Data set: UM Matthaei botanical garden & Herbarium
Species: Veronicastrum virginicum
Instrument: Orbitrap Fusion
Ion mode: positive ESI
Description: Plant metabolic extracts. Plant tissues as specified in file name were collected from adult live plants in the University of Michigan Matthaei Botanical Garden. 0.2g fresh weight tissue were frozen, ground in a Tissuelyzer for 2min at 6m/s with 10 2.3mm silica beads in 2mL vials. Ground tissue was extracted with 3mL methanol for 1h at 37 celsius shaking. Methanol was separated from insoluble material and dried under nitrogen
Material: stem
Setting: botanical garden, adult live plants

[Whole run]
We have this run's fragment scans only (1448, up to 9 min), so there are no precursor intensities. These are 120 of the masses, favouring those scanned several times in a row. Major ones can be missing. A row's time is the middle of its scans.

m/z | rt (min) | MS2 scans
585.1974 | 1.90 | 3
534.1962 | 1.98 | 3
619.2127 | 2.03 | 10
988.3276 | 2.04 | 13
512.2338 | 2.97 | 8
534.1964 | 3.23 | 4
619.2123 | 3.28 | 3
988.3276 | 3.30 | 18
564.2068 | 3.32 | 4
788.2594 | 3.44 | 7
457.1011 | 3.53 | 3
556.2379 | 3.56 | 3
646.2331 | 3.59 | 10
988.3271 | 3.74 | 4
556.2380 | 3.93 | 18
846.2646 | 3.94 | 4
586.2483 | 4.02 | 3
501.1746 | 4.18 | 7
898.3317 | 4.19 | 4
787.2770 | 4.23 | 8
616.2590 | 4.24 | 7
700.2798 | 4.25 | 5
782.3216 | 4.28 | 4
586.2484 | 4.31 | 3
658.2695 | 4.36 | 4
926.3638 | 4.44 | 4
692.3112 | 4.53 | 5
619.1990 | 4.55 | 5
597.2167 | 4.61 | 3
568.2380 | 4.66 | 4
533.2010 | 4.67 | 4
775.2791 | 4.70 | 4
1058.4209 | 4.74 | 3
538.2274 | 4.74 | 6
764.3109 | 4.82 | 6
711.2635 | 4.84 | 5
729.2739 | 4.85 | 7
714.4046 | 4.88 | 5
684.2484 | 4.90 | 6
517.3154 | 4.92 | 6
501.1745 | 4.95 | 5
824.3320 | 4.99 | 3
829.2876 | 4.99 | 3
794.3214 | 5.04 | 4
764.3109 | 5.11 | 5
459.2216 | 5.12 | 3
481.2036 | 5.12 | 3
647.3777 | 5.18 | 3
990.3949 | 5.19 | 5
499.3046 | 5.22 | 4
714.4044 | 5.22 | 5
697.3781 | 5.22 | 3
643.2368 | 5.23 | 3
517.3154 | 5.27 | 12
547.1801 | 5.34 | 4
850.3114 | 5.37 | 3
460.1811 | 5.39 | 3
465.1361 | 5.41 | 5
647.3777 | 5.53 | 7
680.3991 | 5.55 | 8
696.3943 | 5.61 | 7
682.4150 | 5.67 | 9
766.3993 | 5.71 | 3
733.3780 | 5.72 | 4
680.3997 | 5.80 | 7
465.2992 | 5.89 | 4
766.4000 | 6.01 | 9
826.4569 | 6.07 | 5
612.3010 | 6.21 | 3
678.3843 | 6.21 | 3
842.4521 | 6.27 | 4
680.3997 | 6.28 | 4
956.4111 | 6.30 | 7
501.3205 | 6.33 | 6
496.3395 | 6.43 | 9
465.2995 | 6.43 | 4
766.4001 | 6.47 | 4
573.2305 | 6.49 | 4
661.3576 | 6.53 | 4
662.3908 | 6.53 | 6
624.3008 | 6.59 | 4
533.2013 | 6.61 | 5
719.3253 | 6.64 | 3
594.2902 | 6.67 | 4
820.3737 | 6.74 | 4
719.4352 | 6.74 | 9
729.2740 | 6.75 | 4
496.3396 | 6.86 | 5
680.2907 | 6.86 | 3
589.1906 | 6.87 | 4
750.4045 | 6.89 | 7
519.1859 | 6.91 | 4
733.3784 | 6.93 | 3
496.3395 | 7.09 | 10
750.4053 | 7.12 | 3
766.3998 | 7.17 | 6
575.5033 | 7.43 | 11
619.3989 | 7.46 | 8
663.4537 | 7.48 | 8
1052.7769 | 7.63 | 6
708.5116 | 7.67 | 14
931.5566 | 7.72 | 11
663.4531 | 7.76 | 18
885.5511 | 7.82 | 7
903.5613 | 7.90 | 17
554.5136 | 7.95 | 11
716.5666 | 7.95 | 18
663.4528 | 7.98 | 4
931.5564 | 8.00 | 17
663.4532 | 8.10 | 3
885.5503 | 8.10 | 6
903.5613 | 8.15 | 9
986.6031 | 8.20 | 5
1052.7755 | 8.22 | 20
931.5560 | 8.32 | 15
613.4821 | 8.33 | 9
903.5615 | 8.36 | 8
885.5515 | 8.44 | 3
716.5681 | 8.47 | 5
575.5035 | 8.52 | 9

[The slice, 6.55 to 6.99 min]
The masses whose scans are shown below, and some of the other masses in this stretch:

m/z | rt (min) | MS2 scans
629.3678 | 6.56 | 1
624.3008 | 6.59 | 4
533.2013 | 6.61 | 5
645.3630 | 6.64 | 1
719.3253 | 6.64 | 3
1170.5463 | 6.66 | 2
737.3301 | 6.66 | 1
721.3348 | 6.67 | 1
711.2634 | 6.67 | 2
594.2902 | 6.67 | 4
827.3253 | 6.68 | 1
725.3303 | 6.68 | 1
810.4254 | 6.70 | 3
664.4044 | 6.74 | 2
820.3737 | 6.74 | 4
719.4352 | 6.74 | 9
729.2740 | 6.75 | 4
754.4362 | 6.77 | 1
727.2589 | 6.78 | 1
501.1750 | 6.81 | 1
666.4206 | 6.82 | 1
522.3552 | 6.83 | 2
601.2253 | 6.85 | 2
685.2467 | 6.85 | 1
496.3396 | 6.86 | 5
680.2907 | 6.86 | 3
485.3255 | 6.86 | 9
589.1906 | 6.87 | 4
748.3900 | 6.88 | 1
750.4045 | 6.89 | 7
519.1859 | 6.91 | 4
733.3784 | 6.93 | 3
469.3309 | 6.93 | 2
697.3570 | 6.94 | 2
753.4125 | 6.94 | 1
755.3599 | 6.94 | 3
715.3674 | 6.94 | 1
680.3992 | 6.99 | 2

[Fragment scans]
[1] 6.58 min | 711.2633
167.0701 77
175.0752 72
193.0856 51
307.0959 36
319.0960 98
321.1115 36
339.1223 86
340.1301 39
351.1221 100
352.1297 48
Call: Tentative composition C37H43O14+. Confidence 0.88.
Fragment ions: 352.1297 C21H20O5+•; 351.1221 C21H19O5+; 340.1301 C20H20O5+•; 339.1223 C20H19O5+; 321.1115 C20H17O4+; 319.0960 C20H15O4+; 307.0959 C19H15O4+; 193.0856 C11H13O3+; 175.0752 C11H11O2+; 167.0701 C9H11O3+

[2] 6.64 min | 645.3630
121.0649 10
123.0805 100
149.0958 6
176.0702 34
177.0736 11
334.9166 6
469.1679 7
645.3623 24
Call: Tentative composition C36H53O10+. This ion alone may not settle the call. Confidence 0.64.
Fragment ions: 645.3623 C36H53O10+ precursor; 149.0958 C10H13O+; 123.0805 C8H11O+; 121.0649 C8H9O+

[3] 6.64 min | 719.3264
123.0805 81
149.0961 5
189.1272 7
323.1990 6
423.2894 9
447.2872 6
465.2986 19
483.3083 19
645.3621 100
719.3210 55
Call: Ranked ion formulas (unconfirmed): C39H51N4O5S2+, score 0.10. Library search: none.

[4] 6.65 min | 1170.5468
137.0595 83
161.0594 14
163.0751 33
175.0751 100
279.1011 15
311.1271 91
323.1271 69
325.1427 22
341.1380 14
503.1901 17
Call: Likely formula C30H40O11 ([2M+NH4]+, ion C60H84NO22+). Confidence 0.92. Class: 2-arylbenzofuran flavonoids. This ion alone may not settle the call.
Fragment ions: 503.1901 C26H31O10+; 341.1380 C20H21O5+; 325.1427 C20H21O4+; 323.1271 C20H19O4+; 311.1271 C19H19O4+; 279.1011 C18H15O3+; 175.0751 C11H11O2+; 163.0751 C10H11O2+; 161.0594 C10H9O2+; 137.0595 C8H9O2+

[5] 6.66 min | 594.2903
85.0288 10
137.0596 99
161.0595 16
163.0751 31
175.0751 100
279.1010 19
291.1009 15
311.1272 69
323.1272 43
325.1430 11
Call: Elutes with scan 4, and the two masses fit one molecule, C30H40O11, as [2M+NH4]+ there and [M+NH4]+ here. So this ion is probably C30H44NO11+.
Fragment ions: 325.1430 C20H21O4+; 323.1272 C20H19O4+; 311.1272 C19H19O4+; 291.1009 C19H15O3+; 279.1010 C18H15O3+; 175.0751 C11H11O2+; 163.0751 C10H11O2+; 161.0595 C10H9O2+; 137.0596 C8H9O2+; 85.0288 C4H5O2+
Candidates for C30H40O11 [M+NH4]+, with the chance of each: 0.12 CCCCOCC=Cc1cc(OC)c2c(c1)C(CO)C(c1ccc(OC3OC(CO)C(O)C(O)C3O)c(OC)c1)O2 (in silico); 0.88 something else

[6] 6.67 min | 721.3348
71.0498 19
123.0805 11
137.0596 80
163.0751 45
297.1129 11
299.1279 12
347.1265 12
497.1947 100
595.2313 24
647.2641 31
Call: Low-mass fragments fit 123.0805 C8H11O+, 71.0498 C4H7O+. Ranked ion formulas (unconfirmed): C37H54O12P+, score 0.16. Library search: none.

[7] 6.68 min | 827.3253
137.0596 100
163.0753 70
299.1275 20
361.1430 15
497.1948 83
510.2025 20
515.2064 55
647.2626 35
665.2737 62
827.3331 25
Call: Neutral losses: C6H10O5 to 665.2737, C6H12O6 to 647.2626. Formula: undetermined. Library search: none.

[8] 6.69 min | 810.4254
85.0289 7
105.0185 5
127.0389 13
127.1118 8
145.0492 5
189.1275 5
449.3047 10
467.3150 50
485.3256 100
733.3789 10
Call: Likely formula C41H60O15 ([M+NH4]+, ion C41H64NO15+). Confidence 0.86. Class: Steroids and steroid derivatives.
Fragment ions: 733.3789 C39H57O13+ (loss of C2H7NO2); 485.3256 C30H45O5+; 467.3150 C30H43O4+; 449.3047 C30H41O3+; 189.1275 C13H17O+; 145.0492 C6H9O4+; 127.1118 C8H15O+; 127.0389 C6H7O3+; 105.0185 C3H5O4+; 85.0289 C4H5O2+

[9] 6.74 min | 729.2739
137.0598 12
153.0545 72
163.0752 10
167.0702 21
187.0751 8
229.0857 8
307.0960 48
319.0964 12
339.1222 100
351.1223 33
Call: Composition C37H45O15+; not identified further. Confidence 0.92.
Fragment ions: 351.1223 C21H19O5+; 339.1222 C20H19O5+; 319.0964 C20H15O4+; 307.0960 C19H15O4+; 229.0857 C14H13O3+; 187.0751 C12H11O2+; 167.0702 C9H11O3+; 163.0752 C10H11O2+; 153.0545 C8H9O3+; 137.0598 C8H9O2+

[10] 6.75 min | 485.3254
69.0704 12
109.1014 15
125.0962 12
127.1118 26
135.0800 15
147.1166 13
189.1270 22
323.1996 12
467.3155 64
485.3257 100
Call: Likely formula C30H44O5 ([M+H]+, ion C30H45O5+). Confidence 0.86. Class: Steroids and steroid derivatives.
Fragment ions: 485.3257 C30H45O5+ precursor; 467.3155 C30H43O4+ (loss of H2O); 323.1996 C22H27O2+ (loss of C8H18O3); 189.1270 C13H17O+; 147.1166 C11H15+; 135.0800 C9H11O+; 127.1118 C8H15O+; 125.0962 C8H13O+; 109.1014 C8H13+; 69.0704 C5H9+

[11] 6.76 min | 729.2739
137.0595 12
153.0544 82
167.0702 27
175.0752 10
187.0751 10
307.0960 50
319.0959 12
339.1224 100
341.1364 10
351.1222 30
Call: Composition C37H45O15+; not identified further. Confidence 0.92.
Fragment ions: 351.1222 C21H19O5+; 339.1224 C20H19O5+; 319.0959 C20H15O4+; 307.0960 C19H15O4+; 187.0751 C12H11O2+; 175.0752 C11H11O2+; 167.0702 C9H11O3+; 153.0544 C8H9O3+; 137.0595 C8H9O2+

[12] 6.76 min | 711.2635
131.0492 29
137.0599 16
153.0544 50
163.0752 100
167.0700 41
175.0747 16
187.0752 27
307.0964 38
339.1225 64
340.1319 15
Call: Composition C37H43O14+; not identified further. Confidence 0.95.
Fragment ions: 340.1319 C20H20O5+•; 339.1225 C20H19O5+; 307.0964 C19H15O4+; 187.0752 C12H11O2+; 175.0747 C11H11O2+; 167.0700 C9H11O3+; 163.0752 C10H11O2+; 153.0544 C8H9O3+; 137.0599 C8H9O2+; 131.0492 C9H7O+

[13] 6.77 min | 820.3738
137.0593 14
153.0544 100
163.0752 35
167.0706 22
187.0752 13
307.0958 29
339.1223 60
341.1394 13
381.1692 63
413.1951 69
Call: Tentative composition C41H58NO16+. Confidence 0.56.
Fragment ions: 413.1951 C24H29O6+; 381.1692 C23H25O5+; 341.1394 C20H21O5+; 339.1223 C20H19O5+; 307.0958 C19H15O4+; 187.0752 C12H11O2+; 167.0706 C9H11O3+; 163.0752 C10H11O2+; 153.0544 C8H9O3+; 137.0593 C8H9O2+

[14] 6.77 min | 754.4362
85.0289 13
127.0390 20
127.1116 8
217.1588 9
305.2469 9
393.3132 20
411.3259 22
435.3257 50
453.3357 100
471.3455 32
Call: Likely formula C39H60O13 ([M+NH4]+, ion C39H64NO13+). Confidence 0.80.
Fragment ions: 471.3455 C30H47O4+; 453.3357 C30H45O3+; 435.3257 C30H43O2+; 411.3259 C28H43O2+; 305.2469 C20H33O2+; 217.1588 C15H21O+; 127.1116 C8H15O+; 127.0390 C6H7O3+; 85.0289 C4H5O2+

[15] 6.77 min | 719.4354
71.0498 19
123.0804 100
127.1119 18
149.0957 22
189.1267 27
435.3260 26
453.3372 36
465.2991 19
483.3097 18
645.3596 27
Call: Tentative composition C40H63O11+. Confidence 0.87.
Fragment ions: 483.3097 C30H43O5+; 465.2991 C30H41O4+; 453.3372 C30H45O3+; 435.3260 C30H43O2+; 189.1267 C13H17O+; 149.0957 C10H13O+; 127.1119 C8H15O+; 123.0804 C8H11O+; 71.0498 C4H7O+

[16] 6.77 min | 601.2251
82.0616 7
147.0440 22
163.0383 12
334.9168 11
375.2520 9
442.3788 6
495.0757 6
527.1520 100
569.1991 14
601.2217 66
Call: Neutral losses: CH4O to 569.1991. Ranked ion formulas (unconfirmed): C29H38NaO12+, score 0.14. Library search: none.

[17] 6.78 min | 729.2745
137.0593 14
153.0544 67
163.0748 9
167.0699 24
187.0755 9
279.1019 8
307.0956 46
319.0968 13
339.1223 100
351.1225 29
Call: Composition C37H45O15+; not identified further. Confidence 0.92.
Fragment ions: 351.1225 C21H19O5+; 339.1223 C20H19O5+; 319.0968 C20H15O4+; 307.0956 C19H15O4+; 279.1019 C18H15O3+; 187.0755 C12H11O2+; 167.0699 C9H11O3+; 163.0748 C10H11O2+; 153.0544 C8H9O3+; 137.0593 C8H9O2+

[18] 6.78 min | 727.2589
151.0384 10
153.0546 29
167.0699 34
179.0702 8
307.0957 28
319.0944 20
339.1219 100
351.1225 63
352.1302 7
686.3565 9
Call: Ranked ion formulas (unconfirmed): C30H48O18P+, score 0.16. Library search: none.

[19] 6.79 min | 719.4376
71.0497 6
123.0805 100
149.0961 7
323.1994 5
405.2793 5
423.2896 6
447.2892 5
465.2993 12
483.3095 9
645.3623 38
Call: Tentative composition C40H63O11+. This scan alone may not settle the call. Confidence 0.85.
Fragment ions: 645.3623 C36H53O10+ (loss of C4H10O); 483.3095 C30H43O5+; 465.2993 C30H41O4+; 423.2896 C28H39O3+; 405.2793 C28H37O2+; 323.1994 C22H27O2+; 149.0961 C10H13O+; 123.0805 C8H11O+; 71.0497 C4H7O+

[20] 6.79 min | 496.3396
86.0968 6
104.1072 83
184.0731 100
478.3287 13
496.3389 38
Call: [M+H]+ of LPC 16:0, C24H50NO7P (rule-based lipid annotation). The spectrum gives chain length, not branching or attachment site.
Fragment ions: 496.3389 C24H51NO7P+ precursor; 478.3287 C24H49NO6P+ (loss of H2O); 184.0731 C5H15NO4P+; 104.1072 C5H14NO+; 86.0968 C5H12N+

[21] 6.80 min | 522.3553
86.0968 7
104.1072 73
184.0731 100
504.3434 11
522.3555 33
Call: [M+H]+ of LPC 18:1, C26H52NO7P (rule-based lipid annotation).
Fragment ions: 522.3555 C26H53NO7P+ precursor; 504.3434 C26H51NO6P+ (loss of H2O); 184.0731 C5H15NO4P+; 104.1072 C5H14NO+; 86.0968 C5H12N+

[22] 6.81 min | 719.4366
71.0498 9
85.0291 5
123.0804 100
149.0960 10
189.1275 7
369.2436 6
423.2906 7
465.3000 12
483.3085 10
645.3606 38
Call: Tentative composition C40H63O11+. This scan alone may not settle the call. Confidence 0.85.
Fragment ions: 645.3606 C36H53O10+ (loss of C4H10O); 483.3085 C30H43O5+; 465.3000 C30H41O4+; 423.2906 C28H39O3+; 369.2436 C24H33O3+; 189.1275 C13H17O+; 149.0960 C10H13O+; 123.0804 C8H11O+; 85.0291 C4H5O2+; 71.0498 C4H7O+

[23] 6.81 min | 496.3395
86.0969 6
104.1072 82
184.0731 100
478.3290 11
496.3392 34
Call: [M+H]+ of LPC 16:0, C24H50NO7P (rule-based lipid annotation). The spectrum gives chain length, not branching or attachment site.
Fragment ions: 496.3392 C24H51NO7P+ precursor; 478.3290 C24H49NO6P+ (loss of H2O); 184.0731 C5H15NO4P+; 104.1072 C5H14NO+; 86.0969 C5H12N+

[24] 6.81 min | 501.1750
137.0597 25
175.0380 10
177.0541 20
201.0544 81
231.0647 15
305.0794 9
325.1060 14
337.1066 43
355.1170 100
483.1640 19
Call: Composition C26H29O10+; not identified further. Confidence 0.96.
Fragment ions: 483.1640 C26H27O9+ (loss of H2O); 355.1170 C20H19O6+ (loss of C6H10O4); 337.1066 C20H17O5+ (loss of C6H12O5); 325.1060 C19H17O5+ (loss of C7H12O5); 231.0647 C13H11O4+; 201.0544 C12H9O3+; 177.0541 C10H9O3+; 137.0597 C8H9O2+

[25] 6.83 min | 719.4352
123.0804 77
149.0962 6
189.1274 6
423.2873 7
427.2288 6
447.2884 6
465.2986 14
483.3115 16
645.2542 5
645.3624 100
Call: Tentative composition C40H63O11+. This scan alone may not settle the call. Confidence 0.85.
Fragment ions: 645.3624 C36H53O10+ (loss of C4H10O); 483.3115 C30H43O5+; 465.2986 C30H41O4+; 189.1274 C13H17O+; 149.0962 C10H13O+; 123.0804 C8H11O+

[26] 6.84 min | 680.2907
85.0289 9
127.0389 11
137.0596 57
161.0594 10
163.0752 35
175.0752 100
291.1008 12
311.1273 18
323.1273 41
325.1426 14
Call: Likely formula C33H42O14 ([M+NH4]+, ion C33H46NO14+). Confidence 0.86. Class: 2-arylbenzofuran flavonoids.
Fragment ions: 325.1426 C20H21O4+; 323.1273 C20H19O4+; 311.1273 C19H19O4+; 291.1008 C19H15O3+; 175.0752 C11H11O2+; 163.0752 C10H11O2+; 161.0594 C10H9O2+; 137.0596 C8H9O2+; 127.0389 C6H7O3+; 85.0289 C4H5O2+

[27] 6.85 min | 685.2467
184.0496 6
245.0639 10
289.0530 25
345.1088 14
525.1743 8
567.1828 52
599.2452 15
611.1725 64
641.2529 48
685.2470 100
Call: Elutes with scan 26, and together they fit one molecule, C33H42O14, as [M+NH4]+ there and [M+Na]+ here. The ion is then C33H42NaO14+.
Fragment ions: 685.2470 C33H42NaO14+ precursor; 611.1725 C29H32NaO13+ (loss of C4H10O); 599.2452 C30H40NaO11+ (loss of C3H2O3); 567.1828 C28H32NaO11+ (loss of C5H10O3); 345.1088 C20H18NaO4+; 289.0530 C9H14NaO9+; 245.0639 C8H14NaO7+

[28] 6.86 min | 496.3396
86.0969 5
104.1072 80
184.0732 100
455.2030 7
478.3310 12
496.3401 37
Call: Fragments are those of a lysophosphatidylcholine. Mass fits LPC 16:0, C24H50NO7P, as [M+H]+.
Fragment ions: 496.3401 C24H51NO7P+ precursor; 478.3310 C24H49NO6P+ (loss of H2O); 184.0732 C5H15NO4P+; 104.1072 C5H14NO+; 86.0969 C5H12N+

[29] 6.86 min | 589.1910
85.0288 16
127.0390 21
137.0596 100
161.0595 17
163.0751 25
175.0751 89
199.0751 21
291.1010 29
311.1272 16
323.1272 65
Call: Composition C29H33O13+; not identified further. Confidence 0.99.
Fragment ions: 323.1272 C20H19O4+; 311.1272 C19H19O4+; 291.1010 C19H15O3+; 199.0751 C13H11O2+; 175.0751 C11H11O2+; 163.0751 C10H11O2+; 161.0595 C10H9O2+; 137.0596 C8H9O2+; 127.0390 C6H7O3+; 85.0288 C4H5O2+

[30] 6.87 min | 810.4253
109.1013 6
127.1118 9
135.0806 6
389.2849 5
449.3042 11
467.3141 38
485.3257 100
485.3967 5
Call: Likely formula C41H60O15 ([M+NH4]+, ion C41H64NO15+). Confidence 0.85. Class: Steroids and steroid derivatives.
Fragment ions: 485.3257 C30H45O5+; 467.3141 C30H43O4+; 449.3042 C30H41O3+; 389.2849 C28H37O+; 135.0806 C9H11O+; 127.1118 C8H15O+; 109.1013 C8H13+

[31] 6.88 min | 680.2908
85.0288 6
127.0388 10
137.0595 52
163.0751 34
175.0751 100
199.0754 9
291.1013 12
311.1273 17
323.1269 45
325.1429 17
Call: Likely formula C33H42O14 ([M+NH4]+, ion C33H46NO14+). Confidence 0.86. Class: 2-arylbenzofuran flavonoids.
Fragment ions: 325.1429 C20H21O4+; 323.1269 C20H19O4+; 311.1273 C19H19O4+; 291.1013 C19H15O3+; 199.0754 C13H11O2+; 175.0751 C11H11O2+; 163.0751 C10H11O2+; 137.0595 C8H9O2+; 127.0388 C6H7O3+; 85.0288 C4H5O2+

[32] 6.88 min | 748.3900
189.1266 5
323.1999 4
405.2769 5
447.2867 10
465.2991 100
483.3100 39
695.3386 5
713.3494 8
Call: Tentative composition C39H58NO13+. Confidence 0.69.
Fragment ions: 483.3100 C30H43O5+; 465.2991 C30H41O4+; 323.1999 C22H27O2+

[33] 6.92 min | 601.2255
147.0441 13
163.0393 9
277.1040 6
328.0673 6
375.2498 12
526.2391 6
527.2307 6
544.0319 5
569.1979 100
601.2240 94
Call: Tentative composition C29H38NaO12+. Confidence 0.77.
Fragment ions: 601.2240 C29H38NaO12+ precursor; 569.1979 C28H34NaO11+ (loss of CH4O); 527.2307 C29H35O9+; 277.1040 C13H18NaO5+; 163.0393 C9H7O3+; 147.0441 C9H7O2+

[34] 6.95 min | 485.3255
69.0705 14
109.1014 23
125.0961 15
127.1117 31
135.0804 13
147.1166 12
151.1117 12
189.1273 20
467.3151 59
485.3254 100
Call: Composition C30H45O5+; not identified further. Confidence 1.00. Class: Steroids and steroid derivatives.
Fragment ions: 485.3254 C30H45O5+ precursor; 467.3151 C30H43O4+ (loss of H2O); 189.1273 C13H17O+; 151.1117 C10H15O+; 147.1166 C11H15+; 135.0804 C9H11O+; 127.1117 C8H15O+; 125.0961 C8H13O+; 109.1014 C8H13+; 69.0705 C5H9+

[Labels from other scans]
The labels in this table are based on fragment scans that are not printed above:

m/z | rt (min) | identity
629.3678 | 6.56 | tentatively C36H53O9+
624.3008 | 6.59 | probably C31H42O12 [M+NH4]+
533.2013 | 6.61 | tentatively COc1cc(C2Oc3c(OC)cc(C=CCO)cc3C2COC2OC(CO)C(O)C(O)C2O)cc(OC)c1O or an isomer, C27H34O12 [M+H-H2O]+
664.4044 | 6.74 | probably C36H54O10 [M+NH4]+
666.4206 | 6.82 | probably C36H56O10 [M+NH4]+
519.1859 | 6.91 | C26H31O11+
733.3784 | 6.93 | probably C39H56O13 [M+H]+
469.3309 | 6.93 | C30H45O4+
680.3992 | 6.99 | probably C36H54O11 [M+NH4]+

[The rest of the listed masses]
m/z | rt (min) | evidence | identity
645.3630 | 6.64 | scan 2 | tentatively C36H53O10+
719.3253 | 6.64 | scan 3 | unlabelled
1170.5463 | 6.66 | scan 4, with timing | probably [2M+NH4]+ of the molecule that gives 594.2902 (C30H40O11)
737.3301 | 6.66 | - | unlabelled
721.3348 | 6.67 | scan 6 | unlabelled
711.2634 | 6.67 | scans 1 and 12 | tentatively C37H43O14+
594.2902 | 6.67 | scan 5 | probably C30H40O11 [M+NH4]+
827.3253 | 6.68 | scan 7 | unlabelled
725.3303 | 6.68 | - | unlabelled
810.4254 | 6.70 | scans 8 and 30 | probably C41H60O15 [M+NH4]+
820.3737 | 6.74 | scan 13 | tentatively C41H58NO16+
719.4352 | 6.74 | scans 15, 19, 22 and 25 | tentatively C40H63O11+
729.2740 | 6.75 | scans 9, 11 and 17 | C37H45O15+
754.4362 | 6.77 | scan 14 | probably C39H60O13 [M+NH4]+
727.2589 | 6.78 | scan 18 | unlabelled
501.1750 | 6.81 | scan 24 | C26H29O10+
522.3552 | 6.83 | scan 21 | LPC 18:1, C26H52NO7P [M+H]+
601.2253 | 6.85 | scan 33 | tentatively C29H38NaO12+
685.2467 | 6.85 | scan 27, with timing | probably [M+Na]+ of the molecule that gives 680.2907 (C33H42O14)
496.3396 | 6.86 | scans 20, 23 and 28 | LPC 16:0, C24H50NO7P [M+H]+
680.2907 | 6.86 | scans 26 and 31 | probably C33H42O14 [M+NH4]+
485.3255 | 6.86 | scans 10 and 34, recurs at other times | probably C30H44O5 [M+H]+ (perhaps background, or a peak's tail)
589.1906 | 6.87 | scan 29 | C29H33O13+
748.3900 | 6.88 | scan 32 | tentatively C39H58NO13+
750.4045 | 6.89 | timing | probably [M+NH4]+ of the molecule that gives 733.3784 (C39H56O13)
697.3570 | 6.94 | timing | probably [M+H-2H2O]+ of the molecule that gives 733.3784 (C39H56O13)
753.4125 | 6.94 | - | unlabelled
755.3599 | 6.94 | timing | probably [M+Na]+ of the molecule that gives 733.3784 (C39H56O13)
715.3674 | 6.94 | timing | probably [M+H-H2O]+ of the molecule that gives 733.3784 (C39H56O13)

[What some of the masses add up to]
- At 6.67 min, 2 masses probably come from one molecule, C30H40O11: 594.2902 [M+NH4]+ and 1170.5463 [2M+NH4]+.
- At 6.86 min, 2 masses probably come from one molecule, C33H42O14: 680.2907 [M+NH4]+ and 685.2467 [M+Na]+.
- At 6.93 min, 5 masses probably come from one molecule, C39H56O13: 733.3784 [M+H]+, 755.3599 [M+Na]+, 750.4045 [M+NH4]+, 715.3674 [M+H-H2O]+ and 697.3570 [M+H-2H2O]+.